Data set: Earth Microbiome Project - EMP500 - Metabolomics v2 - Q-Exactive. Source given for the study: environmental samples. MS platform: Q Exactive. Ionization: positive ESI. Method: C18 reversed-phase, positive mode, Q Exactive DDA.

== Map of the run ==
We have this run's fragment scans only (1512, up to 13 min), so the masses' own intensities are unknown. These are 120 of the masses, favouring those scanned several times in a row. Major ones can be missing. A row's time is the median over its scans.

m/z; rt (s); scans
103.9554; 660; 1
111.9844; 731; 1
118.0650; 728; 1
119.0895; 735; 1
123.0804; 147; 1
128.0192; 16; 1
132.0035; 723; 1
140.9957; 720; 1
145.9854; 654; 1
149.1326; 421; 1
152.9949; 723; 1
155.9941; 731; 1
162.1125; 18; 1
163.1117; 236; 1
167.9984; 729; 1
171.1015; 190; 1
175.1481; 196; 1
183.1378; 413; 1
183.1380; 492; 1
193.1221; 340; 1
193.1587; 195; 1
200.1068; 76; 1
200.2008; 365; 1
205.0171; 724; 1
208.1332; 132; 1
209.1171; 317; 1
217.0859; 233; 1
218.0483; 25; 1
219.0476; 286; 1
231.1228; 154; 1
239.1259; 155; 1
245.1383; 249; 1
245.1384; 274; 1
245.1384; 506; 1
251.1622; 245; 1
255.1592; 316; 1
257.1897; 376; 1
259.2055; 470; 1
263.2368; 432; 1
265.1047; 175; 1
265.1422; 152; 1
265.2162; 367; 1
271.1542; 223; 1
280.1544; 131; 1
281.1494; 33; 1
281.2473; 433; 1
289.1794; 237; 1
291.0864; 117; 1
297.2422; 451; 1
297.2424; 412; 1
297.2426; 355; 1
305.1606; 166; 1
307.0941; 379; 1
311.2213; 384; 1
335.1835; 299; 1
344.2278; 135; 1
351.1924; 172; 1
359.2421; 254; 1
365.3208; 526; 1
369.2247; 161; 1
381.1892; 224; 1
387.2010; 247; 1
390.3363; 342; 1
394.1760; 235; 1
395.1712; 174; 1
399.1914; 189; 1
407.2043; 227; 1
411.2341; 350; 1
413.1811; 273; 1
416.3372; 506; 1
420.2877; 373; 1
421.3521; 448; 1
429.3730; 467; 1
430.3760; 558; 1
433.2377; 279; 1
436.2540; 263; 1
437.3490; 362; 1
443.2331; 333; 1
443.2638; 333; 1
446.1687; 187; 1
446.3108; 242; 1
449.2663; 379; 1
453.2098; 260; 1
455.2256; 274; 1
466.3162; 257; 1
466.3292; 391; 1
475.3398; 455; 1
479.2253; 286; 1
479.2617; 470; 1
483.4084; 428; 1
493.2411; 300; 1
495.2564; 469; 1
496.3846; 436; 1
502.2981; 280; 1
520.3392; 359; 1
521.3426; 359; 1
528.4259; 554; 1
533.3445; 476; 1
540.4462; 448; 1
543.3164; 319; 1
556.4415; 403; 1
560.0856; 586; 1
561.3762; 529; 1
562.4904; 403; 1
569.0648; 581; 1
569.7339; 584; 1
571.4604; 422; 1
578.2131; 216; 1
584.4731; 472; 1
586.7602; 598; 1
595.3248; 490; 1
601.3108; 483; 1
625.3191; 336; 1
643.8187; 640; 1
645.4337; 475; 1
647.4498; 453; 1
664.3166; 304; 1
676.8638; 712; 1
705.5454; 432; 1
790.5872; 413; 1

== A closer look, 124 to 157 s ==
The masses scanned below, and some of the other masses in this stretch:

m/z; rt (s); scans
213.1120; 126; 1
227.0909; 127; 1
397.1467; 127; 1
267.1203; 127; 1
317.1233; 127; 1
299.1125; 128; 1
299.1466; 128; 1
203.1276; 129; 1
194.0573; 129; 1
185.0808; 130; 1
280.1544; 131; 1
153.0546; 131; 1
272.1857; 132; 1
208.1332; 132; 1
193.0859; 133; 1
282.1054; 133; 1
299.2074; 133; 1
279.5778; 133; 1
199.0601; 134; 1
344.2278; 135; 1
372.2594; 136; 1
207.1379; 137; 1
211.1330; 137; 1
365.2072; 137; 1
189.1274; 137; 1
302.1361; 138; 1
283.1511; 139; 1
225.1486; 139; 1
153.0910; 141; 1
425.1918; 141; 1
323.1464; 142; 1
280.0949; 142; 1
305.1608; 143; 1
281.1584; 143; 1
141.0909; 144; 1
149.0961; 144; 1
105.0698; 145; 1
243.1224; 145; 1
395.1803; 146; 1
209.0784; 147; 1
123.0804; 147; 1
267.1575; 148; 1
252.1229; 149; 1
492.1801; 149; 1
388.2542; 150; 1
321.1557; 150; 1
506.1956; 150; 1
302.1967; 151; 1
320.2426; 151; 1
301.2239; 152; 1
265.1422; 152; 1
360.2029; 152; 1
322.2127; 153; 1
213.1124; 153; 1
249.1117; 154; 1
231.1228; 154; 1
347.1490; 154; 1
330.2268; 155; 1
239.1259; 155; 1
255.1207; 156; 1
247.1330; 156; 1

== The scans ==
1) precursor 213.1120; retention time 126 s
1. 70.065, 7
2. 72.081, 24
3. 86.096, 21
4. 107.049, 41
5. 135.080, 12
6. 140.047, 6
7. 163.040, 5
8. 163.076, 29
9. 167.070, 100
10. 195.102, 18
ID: Formula only (level 4): C11H16O4, [M+H]+.
Assigned peaks: 195.102 C11H15O3+; 167.070 C9H11O3+; 163.076 C10H11O2+; 135.080 C9H11O+; 107.049 C7H7O+

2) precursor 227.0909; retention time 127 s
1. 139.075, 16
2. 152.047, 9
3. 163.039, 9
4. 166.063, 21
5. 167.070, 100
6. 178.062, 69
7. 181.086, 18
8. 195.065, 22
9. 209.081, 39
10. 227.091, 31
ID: The ion is C11H15O5+. (p = 1.00).
Assigned peaks: 227.091 precursor; 209.081 C11H13O4+; 195.065 C10H11O4+; 181.086 C10H13O3+; 178.062 C10H10O3+•; 167.070 C9H11O3+; 166.063 C9H10O3+•; 163.039 C9H7O3+; 139.075 C8H11O2+

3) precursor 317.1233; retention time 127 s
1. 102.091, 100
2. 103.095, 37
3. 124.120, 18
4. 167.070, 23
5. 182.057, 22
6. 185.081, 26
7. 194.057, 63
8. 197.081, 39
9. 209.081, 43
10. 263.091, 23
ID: C14H21O8+; most likely C14H20O8 as [M+H]+. No structure assigned. (p = 0.95).
Assigned peaks: 263.091 C14H15O5+; 209.081 C11H13O4+; 197.081 C10H13O4+; 194.057 C10H10O4+•; 185.081 C9H13O4+; 182.057 C9H10O4+•; 167.070 C9H11O3+

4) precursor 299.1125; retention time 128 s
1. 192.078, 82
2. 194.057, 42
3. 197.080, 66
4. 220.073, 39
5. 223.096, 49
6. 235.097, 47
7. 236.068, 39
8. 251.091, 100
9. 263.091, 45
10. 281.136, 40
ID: Best formula C14H18O7 as [M+H]+; not identified further.
Assigned peaks: 263.091 C14H15O5+; 251.091 C13H15O5+; 236.068 C12H12O5+•; 235.097 C13H15O4+; 223.096 C12H15O4+; 220.073 C12H12O4+•; 197.080 C10H13O4+; 194.057 C10H10O4+•; 192.078 C11H12O3+•

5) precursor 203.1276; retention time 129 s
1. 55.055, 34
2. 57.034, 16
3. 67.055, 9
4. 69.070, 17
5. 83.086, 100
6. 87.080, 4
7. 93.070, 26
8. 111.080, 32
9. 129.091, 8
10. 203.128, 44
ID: The ion is C10H19O4+. (p = 1.00).
Candidates, with the chance of each: O=C(CCCCCCO)OCC(O)CO as [M+H-H2O]+ (in silico) 0.11; 2,3-dihydroxypropyl hept-4-enoate, CCC=CCCC(=O)OCC(O)CO as [M+H]+ 0.04; something else 0.85
Assigned peaks: 203.128 precursor; 129.091 C7H13O2+; 111.080 C7H11O+; 93.070 C7H9+; 87.080 C5H11O+; 83.086 C6H11+; 69.070 C5H9+; 67.055 C5H7+; 57.034 C3H5O+; 55.055 C4H7+

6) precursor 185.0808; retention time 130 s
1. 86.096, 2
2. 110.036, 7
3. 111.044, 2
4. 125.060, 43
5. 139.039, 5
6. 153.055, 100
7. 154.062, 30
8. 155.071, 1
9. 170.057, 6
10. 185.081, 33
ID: C9H12O4, seen as [M+H]+. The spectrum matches 3,4,5-Trimethoxyphenol, COc1cc(O)cc(OC)c1OC (MSI level 2). A positional isomer or stereoisomer could give the same spectrum.
Assigned peaks: 185.081 precursor; 155.071 C8H11O3+; 154.062 C8H10O3+•; 153.055 C8H9O3+; 139.039 C7H7O3+; 125.060 C7H9O2+; 111.044 C6H7O2+

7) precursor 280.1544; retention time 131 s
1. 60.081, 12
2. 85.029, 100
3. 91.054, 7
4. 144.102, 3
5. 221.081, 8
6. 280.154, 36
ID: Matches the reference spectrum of Phenylacetyl-carnitine. Formula C15H22NO4, ion [M]+, structure C[N+](C)(C)CC(CC(=O)O)OC(=O)Cc1ccccc1.
Assigned peaks: 280.154 precursor; 221.081 C12H13O4+ (*CC(CC(=O)O)OC(=O)Cc1ccccc1); 144.102 C7H14NO2+; 91.054 C7H7+ benzyl/tropylium; 85.029 C4H5O2+ acylcarnitine marker; 60.081 C3H10N+ protonated trimethylamine

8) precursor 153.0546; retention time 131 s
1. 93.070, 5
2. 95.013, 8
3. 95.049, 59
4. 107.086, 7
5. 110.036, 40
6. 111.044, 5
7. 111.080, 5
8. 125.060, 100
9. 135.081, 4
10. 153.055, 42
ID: The ion is C8H9O3+. May be an in-source fragment. (p = 1.00).
Assigned peaks: 153.055 precursor; 125.060 C7H9O2+; 111.044 C6H7O2+; 110.036 C6H6O2+•; 95.049 C6H7O+; 95.013 C5H3O2+

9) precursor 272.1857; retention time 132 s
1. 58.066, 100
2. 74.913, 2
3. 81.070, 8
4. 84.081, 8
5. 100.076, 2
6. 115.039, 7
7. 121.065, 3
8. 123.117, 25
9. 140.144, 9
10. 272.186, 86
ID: C14H26NO4+; most likely C14H25NO4 as [M+H]+. No structure assigned. (p = 0.97). Class: Fatty Acyls.
Candidates for C14H25NO4 [M+H]+, with the chance of each: COC(=O)CCC(=O)OC1CC(C)(C)NC(C)(C)C1 0.25; CC1(C)CC(OC(=O)CCCC(=O)O)CC(C)(C)N1 0.23; CC(CC(=O)OC1CC(C)(C)NC(C)(C)C1)C(=O)O 0.04; something else 0.48
Assigned peaks: 272.186 precursor; 140.144 C9H18N+; 123.117 C9H15+; 115.039 C5H7O3+; 84.081 C5H10N+; 81.070 C6H9+; 58.066 C3H8N+

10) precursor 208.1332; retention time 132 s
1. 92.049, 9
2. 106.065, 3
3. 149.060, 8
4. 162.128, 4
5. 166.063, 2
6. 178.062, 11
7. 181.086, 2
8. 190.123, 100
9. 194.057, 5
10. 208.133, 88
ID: The ion is C12H18NO2+. (p = 1.00).
Assigned peaks: 208.133 precursor; 190.123 C12H16NO+; 149.060 C9H9O2+; 92.049 C6H6N+

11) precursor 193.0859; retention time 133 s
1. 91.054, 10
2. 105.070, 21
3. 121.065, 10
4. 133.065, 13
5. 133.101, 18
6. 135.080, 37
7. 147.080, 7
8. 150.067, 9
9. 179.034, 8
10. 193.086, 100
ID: The ion is C11H13O3+. (p = 1.00).
Assigned peaks: 193.086 precursor; 150.067 C9H10O2+•; 147.080 C10H11O+; 135.080 C9H11O+; 133.065 C9H9O+; 121.065 C8H9O+; 105.070 C8H9+; 91.054 C7H7+

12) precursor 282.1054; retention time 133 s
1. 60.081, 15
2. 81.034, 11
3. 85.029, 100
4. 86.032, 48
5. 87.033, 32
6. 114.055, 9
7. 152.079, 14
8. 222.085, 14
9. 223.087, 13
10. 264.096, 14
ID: Best ion formula, uncertain: C14H17O6+. What was isolated is the M+1 isotope of that ion.

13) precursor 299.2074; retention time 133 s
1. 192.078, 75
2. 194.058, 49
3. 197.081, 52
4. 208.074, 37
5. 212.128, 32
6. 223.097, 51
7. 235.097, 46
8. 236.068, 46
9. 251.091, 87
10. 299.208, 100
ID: No annotation.

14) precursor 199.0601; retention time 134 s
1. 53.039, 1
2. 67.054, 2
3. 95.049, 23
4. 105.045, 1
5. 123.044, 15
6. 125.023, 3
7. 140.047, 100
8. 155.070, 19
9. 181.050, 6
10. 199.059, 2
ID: [M+H]+ of Syringic acid (C9H10O5); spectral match. COc1cc(C(=O)O)cc(OC)c1O A positional isomer or stereoisomer could give the same spectrum. Compound class: Benzene and substituted derivatives.
Assigned peaks: 199.059 precursor; 181.050 C9H9O4+; 155.070 C8H11O3+; 140.047 C7H8O3+•; 125.023 C6H5O3+; 123.044 C7H7O2+; 95.049 C6H7O+; 67.054 C5H7+; 53.039 C4H5+

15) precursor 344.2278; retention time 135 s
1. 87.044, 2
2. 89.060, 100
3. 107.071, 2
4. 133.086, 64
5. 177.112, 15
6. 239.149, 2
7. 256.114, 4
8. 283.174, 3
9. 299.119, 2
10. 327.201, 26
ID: [M+NH4]+ of C14H30O8: heptaethylene glycol, OCCOCCOCCOCCOCCOCCOCCO. (p = 0.96). Class: Organooxygen compounds.
Candidates for C14H30O8 [M+NH4]+, with the chance of each: heptaethylene glycol, OCCOCCOCCOCCOCCOCCOCCO 0.96; something else 0.04
Assigned peaks: 327.201 C14H31O8+; 177.112 C8H17O4+ (*CCOCCOCCOCCO); 133.086 C6H13O3+ (*CCOCCOCCO); 89.060 C4H9O2+ (*CCOCCO)

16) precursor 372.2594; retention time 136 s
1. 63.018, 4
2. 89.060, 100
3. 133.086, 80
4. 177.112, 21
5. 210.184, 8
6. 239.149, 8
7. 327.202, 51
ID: C16H38NO8+; most likely C16H34O8 as [M+NH4]+. No structure assigned. (p = 0.94). Class: Organooxygen compounds.
Candidates for C16H34O8 [M+NH4]+, with the chance of each: CCOCCOCCOCCOCCOCCOCCOCCO 0.20; something else 0.80
Assigned peaks: 327.202 C14H31O8+; 239.149 C10H23O6+; 210.184 C13H24NO+; 177.112 C8H17O4+; 133.086 C6H13O3+; 89.060 C4H9O2+

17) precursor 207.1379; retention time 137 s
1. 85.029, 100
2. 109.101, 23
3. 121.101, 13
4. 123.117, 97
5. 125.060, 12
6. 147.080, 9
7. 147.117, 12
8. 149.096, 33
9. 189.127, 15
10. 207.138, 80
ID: The ion is C13H19O2+. (p = 0.99).
Assigned peaks: 207.138 precursor; 189.127 C13H17O+; 149.096 C10H13O+; 147.117 C11H15+; 147.080 C10H11O+; 125.060 C7H9O2+; 123.117 C9H15+; 121.101 C9H13+; 109.101 C8H13+; 85.029 C4H5O2+

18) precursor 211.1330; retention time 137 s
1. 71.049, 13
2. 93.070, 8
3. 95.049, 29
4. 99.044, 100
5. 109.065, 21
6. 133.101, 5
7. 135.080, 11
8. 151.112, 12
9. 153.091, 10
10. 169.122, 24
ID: The ion is C12H19O3+. (p = 1.00).
Assigned peaks: 169.122 C10H17O2+; 153.091 C9H13O2+; 151.112 C10H15O+; 135.080 C9H11O+; 133.101 C10H13+; 109.065 C7H9O+; 99.044 C5H7O2+; 95.049 C6H7O+; 93.070 C7H9+; 71.049 C4H7O+

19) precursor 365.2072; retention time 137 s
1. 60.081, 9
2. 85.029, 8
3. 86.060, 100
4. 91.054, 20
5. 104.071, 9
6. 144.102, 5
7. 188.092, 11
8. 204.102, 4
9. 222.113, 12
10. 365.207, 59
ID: C19H29N2O5+; most likely C19H28N2O5 as [M+H]+. No structure assigned. (p = 0.85).
Candidates for C19H28N2O5 [M+H]+, with the chance of each: C[N+](C)(C)CC(CC(=O)[O-])OC(=O)CCCNC(=O)Cc1ccccc1 (in silico) 0.17; something else 0.83
Assigned peaks: 365.207 precursor; 222.113 C12H16NO3+; 204.102 C12H14NO2+; 188.092 C8H14NO4+; 144.102 C7H14NO2+; 104.071 C4H10NO2+; 91.054 C7H7+; 86.060 C4H8NO+; 85.029 C4H5O2+; 60.081 C3H10N+

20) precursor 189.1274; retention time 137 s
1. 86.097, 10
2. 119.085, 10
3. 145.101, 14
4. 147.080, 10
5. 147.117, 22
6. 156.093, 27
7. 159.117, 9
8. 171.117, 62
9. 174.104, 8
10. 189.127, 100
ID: The ion is best explained as C13H17O+.
Assigned peaks: 189.127 precursor; 174.104 C12H14O+•; 171.117 C13H15+; 159.117 C12H15+; 156.093 C12H12+•; 147.117 C11H15+; 147.080 C10H11O+; 145.101 C11H13+; 119.085 C9H11+

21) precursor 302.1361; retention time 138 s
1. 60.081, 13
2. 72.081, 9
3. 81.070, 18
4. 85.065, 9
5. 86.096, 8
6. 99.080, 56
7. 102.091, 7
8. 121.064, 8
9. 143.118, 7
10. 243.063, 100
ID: The ion is C15H21NNaO4+. Another ion of the same compound would help confirm this. (p = 0.91).
Assigned peaks: 243.063 C12H12NaO4+; 121.064 C8H9O+; 102.091 C5H12NO+; 99.080 C6H11O+; 86.096 C5H12N+; 85.065 C5H9O+; 81.070 C6H9+; 72.081 C4H10N+; 60.081 C3H10N+

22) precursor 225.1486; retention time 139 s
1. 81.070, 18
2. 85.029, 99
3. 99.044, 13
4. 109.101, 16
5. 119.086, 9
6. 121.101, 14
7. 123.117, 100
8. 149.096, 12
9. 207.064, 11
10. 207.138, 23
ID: The ion is C13H21O3+. (p = 1.00).
Assigned peaks: 207.138 C13H19O2+; 149.096 C10H13O+; 123.117 C9H15+; 121.101 C9H13+; 119.086 C9H11+; 109.101 C8H13+; 99.044 C5H7O2+; 85.029 C4H5O2+; 81.070 C6H9+

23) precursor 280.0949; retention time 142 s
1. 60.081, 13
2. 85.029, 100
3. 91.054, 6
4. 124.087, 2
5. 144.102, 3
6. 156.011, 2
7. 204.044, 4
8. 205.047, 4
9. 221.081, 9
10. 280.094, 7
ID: Formula candidates: C10H19NO6P+, score 0.11. Fragments with one fitting formula: 91.054 C7H7+, 85.029 C4H5O2+, 60.081 C3H10N+. Often a marker: 85.029 (the acylcarnitine marker); isomers are possible.

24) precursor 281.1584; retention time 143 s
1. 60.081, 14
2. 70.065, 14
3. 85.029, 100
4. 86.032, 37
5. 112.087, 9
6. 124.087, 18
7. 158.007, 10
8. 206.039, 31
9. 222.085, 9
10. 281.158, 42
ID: Fragments with one fitting formula: 124.087 C6H10N3+, 112.087 C5H10N3+, 85.029 C4H5O2+, 70.065 C4H8N+, 60.081 C3H10N+. Often a marker: 85.029 (the acylcarnitine marker); isomers are possible.

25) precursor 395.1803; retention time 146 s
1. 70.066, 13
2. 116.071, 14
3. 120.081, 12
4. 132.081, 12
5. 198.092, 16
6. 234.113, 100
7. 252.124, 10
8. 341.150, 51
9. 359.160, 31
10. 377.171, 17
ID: C19H27N2O7+; most likely C19H26N2O7 as [M+H]+. No structure assigned. (p = 0.93). Class: Carboxylic acids and derivatives.
Assigned peaks: 377.171 C19H25N2O6+; 359.160 C19H23N2O5+; 341.150 C19H21N2O4+; 252.124 C13H18NO4+; 234.113 C13H16NO3+; 198.092 C13H12NO+; 132.081 C9H10N+; 120.081 C8H10N+; 116.071 C5H10NO2+; 70.066 C4H8N+

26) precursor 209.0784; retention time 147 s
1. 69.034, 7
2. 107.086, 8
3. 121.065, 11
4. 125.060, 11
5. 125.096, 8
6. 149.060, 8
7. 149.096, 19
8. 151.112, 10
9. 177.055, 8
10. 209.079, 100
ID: C9H14NaO4+; most likely C9H14O4 as [M+Na]+. No structure assigned. Another ion of the same compound would help confirm this. (p = 0.84).
Assigned peaks: 209.079 precursor; 149.060 C9H9O2+; 125.096 C8H13O+; 125.060 C7H9O2+; 121.065 C8H9O+; 107.086 C8H11+; 69.034 C4H5O+

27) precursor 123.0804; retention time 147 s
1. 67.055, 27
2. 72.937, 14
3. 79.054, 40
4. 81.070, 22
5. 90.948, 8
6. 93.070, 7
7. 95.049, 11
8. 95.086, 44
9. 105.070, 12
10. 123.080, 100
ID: The ion is C8H11O+. (p = 1.00).
Assigned peaks: 123.080 precursor; 105.070 C8H9+; 95.086 C7H11+; 95.049 C6H7O+; 93.070 C7H9+; 81.070 C6H9+; 79.054 C6H7+; 67.055 C5H7+

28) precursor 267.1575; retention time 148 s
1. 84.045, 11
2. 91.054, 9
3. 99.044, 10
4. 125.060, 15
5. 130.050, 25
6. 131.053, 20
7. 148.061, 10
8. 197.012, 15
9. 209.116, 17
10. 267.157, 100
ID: Fragments with one fitting formula: 125.060 C7H9O2+, 99.044 C5H7O2+, 91.054 C7H7+. Often a marker: 91.054 (benzyl or tropylium); isomers are possible.

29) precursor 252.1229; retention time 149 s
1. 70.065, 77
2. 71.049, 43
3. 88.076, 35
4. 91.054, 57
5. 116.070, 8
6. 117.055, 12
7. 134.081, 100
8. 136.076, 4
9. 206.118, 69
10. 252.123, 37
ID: C13H18NO4+; most likely C13H17NO4 as [M+H]+. No structure assigned. (p = 0.99).
Candidates for C13H17NO4 [M+H]+, with the chance of each: O=C(Cc1ccccc1)NCCCC(O)C(=O)O (in silico) 0.07; O=C(Cc1ccccc1)NC(CCCO)C(=O)O (in silico) 0.03; something else 0.90
Assigned peaks: 252.123 precursor; 206.118 C12H16NO2+; 134.081 C5H12NO3+; 117.055 C5H9O3+; 116.070 C5H10NO2+; 91.054 C7H7+; 88.076 C4H10NO+; 71.049 C4H7O+; 70.065 C4H8N+

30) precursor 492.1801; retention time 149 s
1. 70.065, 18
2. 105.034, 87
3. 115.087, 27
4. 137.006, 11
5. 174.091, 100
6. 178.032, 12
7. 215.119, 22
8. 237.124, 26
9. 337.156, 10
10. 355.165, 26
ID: Fragments with one fitting formula: 115.087 C5H11N2O+, 70.065 C4H8N+. Often a marker: 70.065 (proline immonium); isomers are possible.

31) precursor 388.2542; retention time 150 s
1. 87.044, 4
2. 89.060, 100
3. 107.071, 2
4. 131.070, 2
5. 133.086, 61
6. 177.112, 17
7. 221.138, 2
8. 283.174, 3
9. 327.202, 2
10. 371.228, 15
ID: [M+NH4]+ of C16H34O9: Octaethylene glycol, OCCOCCOCCOCCOCCOCCOCCOCCO. (p = 0.90).
Candidates for C16H34O9 [M+NH4]+, with the chance of each: Octaethylene glycol, OCCOCCOCCOCCOCCOCCOCCOCCO 0.90; something else 0.10
Assigned peaks: 371.228 C16H35O9+; 177.112 C8H17O4+ (*CCOCCOCCOCCO); 133.086 C6H13O3+ (*CCOCCOCCO); 89.060 C4H9O2+ (*CCOCCO); 87.044 C4H7O2+

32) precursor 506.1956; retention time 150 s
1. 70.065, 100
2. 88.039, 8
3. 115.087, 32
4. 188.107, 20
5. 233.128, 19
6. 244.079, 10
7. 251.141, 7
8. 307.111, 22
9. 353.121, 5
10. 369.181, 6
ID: Fragments with one fitting formula: 115.087 C5H11N2O+, 88.039 C3H6NO2+, 70.065 C4H8N+. Often a marker: 70.065 (proline immonium); isomers are possible.

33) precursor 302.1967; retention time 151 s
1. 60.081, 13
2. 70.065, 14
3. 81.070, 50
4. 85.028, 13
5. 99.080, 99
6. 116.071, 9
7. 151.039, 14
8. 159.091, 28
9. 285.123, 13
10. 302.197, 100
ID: C15H28NO5+; most likely C15H27NO5 as [M+H]+. No structure assigned. (p = 0.89).
Candidates for C15H27NO5 [M+H]+, with the chance of each: CC1CCCC(CC(=O)OC(CC(=O)[O-])C[N+](C)(C)C)O1 (in silico) 0.12; CCC1CCC(CC(=O)OC(CC(=O)[O-])C[N+](C)(C)C)O1 (in silico) 0.03; something else 0.85
Assigned peaks: 302.197 precursor; 151.039 C8H7O3+; 116.071 C5H10NO2+; 99.080 C6H11O+; 85.028 C4H5O2+; 81.070 C6H9+; 70.065 C4H8N+; 60.081 C3H10N+

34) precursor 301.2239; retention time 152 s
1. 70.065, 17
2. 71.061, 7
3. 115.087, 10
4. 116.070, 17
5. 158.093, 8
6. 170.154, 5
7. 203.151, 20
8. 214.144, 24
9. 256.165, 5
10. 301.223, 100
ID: C14H29N4O3+; most likely C14H28N4O3 as [M+H]+. No structure assigned. (p = 0.94). Class: Carboxylic acids and derivatives.
Assigned peaks: 301.223 precursor; 256.165 C12H22N3O3+; 214.144 C11H20NO3+; 203.151 C8H19N4O2+; 170.154 C10H20NO+; 158.093 C6H12N3O2+; 116.070 C5H10NO2+; 115.087 C5H11N2O+; 71.061 C3H7N2+; 70.065 C4H8N+

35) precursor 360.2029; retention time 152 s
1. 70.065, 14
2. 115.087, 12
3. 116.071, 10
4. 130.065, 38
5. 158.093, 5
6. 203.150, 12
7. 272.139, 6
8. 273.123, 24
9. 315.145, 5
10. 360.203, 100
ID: C18H26N5O3+; most likely C18H25N5O3 as [M+H]+. No structure assigned. (p = 0.98). Class: Carboxylic acids and derivatives.
Candidates for C18H25N5O3 [M+H]+, with the chance of each: CN(C)C(=N)NCCCC(NC(=O)Cc1c[nH]c2ccccc12)C(=O)O (in silico) 0.22; something else 0.78
Assigned peaks: 360.203 precursor; 315.145 C16H19N4O3+; 273.123 C15H17N2O3+; 272.139 C15H18N3O2+; 203.150 C8H19N4O2+; 158.093 C6H12N3O2+; 130.065 C9H8N+; 116.071 C5H10NO2+; 115.087 C5H11N2O+; 70.065 C4H8N+

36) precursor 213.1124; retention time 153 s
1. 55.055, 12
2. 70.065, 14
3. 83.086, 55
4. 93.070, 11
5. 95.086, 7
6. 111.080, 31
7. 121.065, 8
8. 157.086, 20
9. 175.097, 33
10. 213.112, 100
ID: Precursor ion composition C11H17O4+; no structure assigned.
Assigned peaks: 213.112 precursor; 175.097 C8H15O4+; 157.086 C8H13O3+; 121.065 C8H9O+; 111.080 C7H11O+; 95.086 C7H11+; 93.070 C7H9+; 83.086 C6H11+; 55.055 C4H7+

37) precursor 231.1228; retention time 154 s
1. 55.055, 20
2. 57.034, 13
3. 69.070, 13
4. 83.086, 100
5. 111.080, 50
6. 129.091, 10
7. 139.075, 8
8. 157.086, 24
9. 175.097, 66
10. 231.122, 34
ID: The ion is C11H19O5+. (p = 0.99).
Candidates for C11H18O5 [M+H]+, with the chance of each: 8-(oxiran-2-ylmethoxy)-8-oxooctanoic acid, O=C(O)CCCCCCC(=O)OCC1CO1 0.24; O=C1CCCCCCC(=O)OC(CO)CO1 (in silico) 0.03; something else 0.73
Assigned peaks: 231.122 precursor; 175.097 C8H15O4+; 157.086 C8H13O3+; 139.075 C8H11O2+; 129.091 C7H13O2+; 111.080 C7H11O+; 83.086 C6H11+; 69.070 C5H9+; 57.034 C3H5O+; 55.055 C4H7+

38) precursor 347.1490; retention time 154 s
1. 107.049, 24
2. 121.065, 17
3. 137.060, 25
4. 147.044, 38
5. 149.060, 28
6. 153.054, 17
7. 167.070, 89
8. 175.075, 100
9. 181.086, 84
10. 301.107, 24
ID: The ion is C19H23O6+. (p = 1.00).
Assigned peaks: 301.107 C17H17O5+; 181.086 C10H13O3+; 175.075 C11H11O2+; 167.070 C9H11O3+; 153.054 C8H9O3+; 149.060 C9H9O2+; 147.044 C9H7O2+; 137.060 C8H9O2+; 121.065 C8H9O+; 107.049 C7H7O+

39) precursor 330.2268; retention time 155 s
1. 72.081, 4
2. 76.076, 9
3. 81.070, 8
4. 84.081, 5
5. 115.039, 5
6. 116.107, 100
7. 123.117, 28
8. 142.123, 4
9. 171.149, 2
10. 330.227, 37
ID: C17H32NO5+; most likely C17H31NO5 as [M+H]+. No structure assigned. (p = 0.97). Class: Fatty Acyls.
Candidates for C17H31NO5 [M+H]+, with the chance of each: COCCN1C(C)(C)CC(OC(=O)CCCC(=O)O)CC1(C)C (in silico) 0.09; COCCN1C(C)(C)CC(OC(=O)CCC(=O)OC)CC1(C)C (in silico) 0.06; something else 0.85
Assigned peaks: 330.227 precursor; 123.117 C9H15+; 116.107 C6H14NO+; 115.039 C5H7O3+; 84.081 C5H10N+; 81.070 C6H9+; 76.076 C3H10NO+

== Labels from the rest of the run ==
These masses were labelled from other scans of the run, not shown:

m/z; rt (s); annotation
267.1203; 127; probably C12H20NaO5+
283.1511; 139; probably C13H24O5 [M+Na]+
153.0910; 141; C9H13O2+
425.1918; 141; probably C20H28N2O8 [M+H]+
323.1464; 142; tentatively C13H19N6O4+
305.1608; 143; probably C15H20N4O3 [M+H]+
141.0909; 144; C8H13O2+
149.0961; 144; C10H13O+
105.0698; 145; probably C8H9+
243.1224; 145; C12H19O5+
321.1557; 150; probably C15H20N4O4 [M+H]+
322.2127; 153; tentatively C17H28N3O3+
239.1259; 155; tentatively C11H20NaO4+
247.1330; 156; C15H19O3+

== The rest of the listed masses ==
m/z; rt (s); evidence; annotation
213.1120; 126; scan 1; probably C11H16O4 [M+H]+
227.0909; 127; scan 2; C11H15O5+
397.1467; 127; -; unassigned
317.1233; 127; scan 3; probably C14H20O8 [M+H]+
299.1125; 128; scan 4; probably C14H18O7 [M+H]+
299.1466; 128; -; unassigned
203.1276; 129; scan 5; C10H19O4+
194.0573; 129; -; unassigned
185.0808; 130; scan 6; putatively 3,4,5-Trimethoxyphenol, C9H12O4 [M+H]+
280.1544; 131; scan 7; putatively Phenylacetyl-carnitine, C15H22NO4 [M]+
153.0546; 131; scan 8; C8H9O3+
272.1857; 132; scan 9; probably C14H25NO4 [M+H]+
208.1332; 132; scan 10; C12H18NO2+
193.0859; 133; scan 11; C11H13O3+
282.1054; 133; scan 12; perhaps an isotope peak of C14H17O6+
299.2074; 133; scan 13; unassigned
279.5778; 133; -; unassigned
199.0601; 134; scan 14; putatively Syringic acid, C9H10O5 [M+H]+
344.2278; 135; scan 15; heptaethylene glycol, C14H30O8 [M+NH4]+, usually a lab contaminant
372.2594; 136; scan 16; probably C16H34O8 [M+NH4]+
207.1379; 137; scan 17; C13H19O2+
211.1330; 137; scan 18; C12H19O3+
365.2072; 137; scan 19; probably C19H28N2O5 [M+H]+
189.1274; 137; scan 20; C13H17O+
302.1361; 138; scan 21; probably C15H21NNaO4+
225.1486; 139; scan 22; C13H21O3+
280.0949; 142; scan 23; unassigned
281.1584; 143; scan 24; unassigned
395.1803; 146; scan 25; probably C19H26N2O7 [M+H]+
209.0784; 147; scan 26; probably C9H14O4 [M+Na]+
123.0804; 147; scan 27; C8H11O+
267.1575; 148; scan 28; unassigned
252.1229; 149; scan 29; probably C13H17NO4 [M+H]+
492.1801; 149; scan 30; unassigned
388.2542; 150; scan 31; Octaethylene glycol, C16H34O9 [M+NH4]+, usually a lab contaminant
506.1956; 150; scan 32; unassigned
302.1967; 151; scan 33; probably C15H27NO5 [M+H]+
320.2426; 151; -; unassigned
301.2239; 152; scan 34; probably C14H28N4O3 [M+H]+
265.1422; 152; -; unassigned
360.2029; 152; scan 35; probably C18H25N5O3 [M+H]+
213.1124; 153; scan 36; C11H17O4+
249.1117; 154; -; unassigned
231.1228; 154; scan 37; C11H19O5+
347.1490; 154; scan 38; C19H23O6+
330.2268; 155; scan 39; probably C17H31NO5 [M+H]+
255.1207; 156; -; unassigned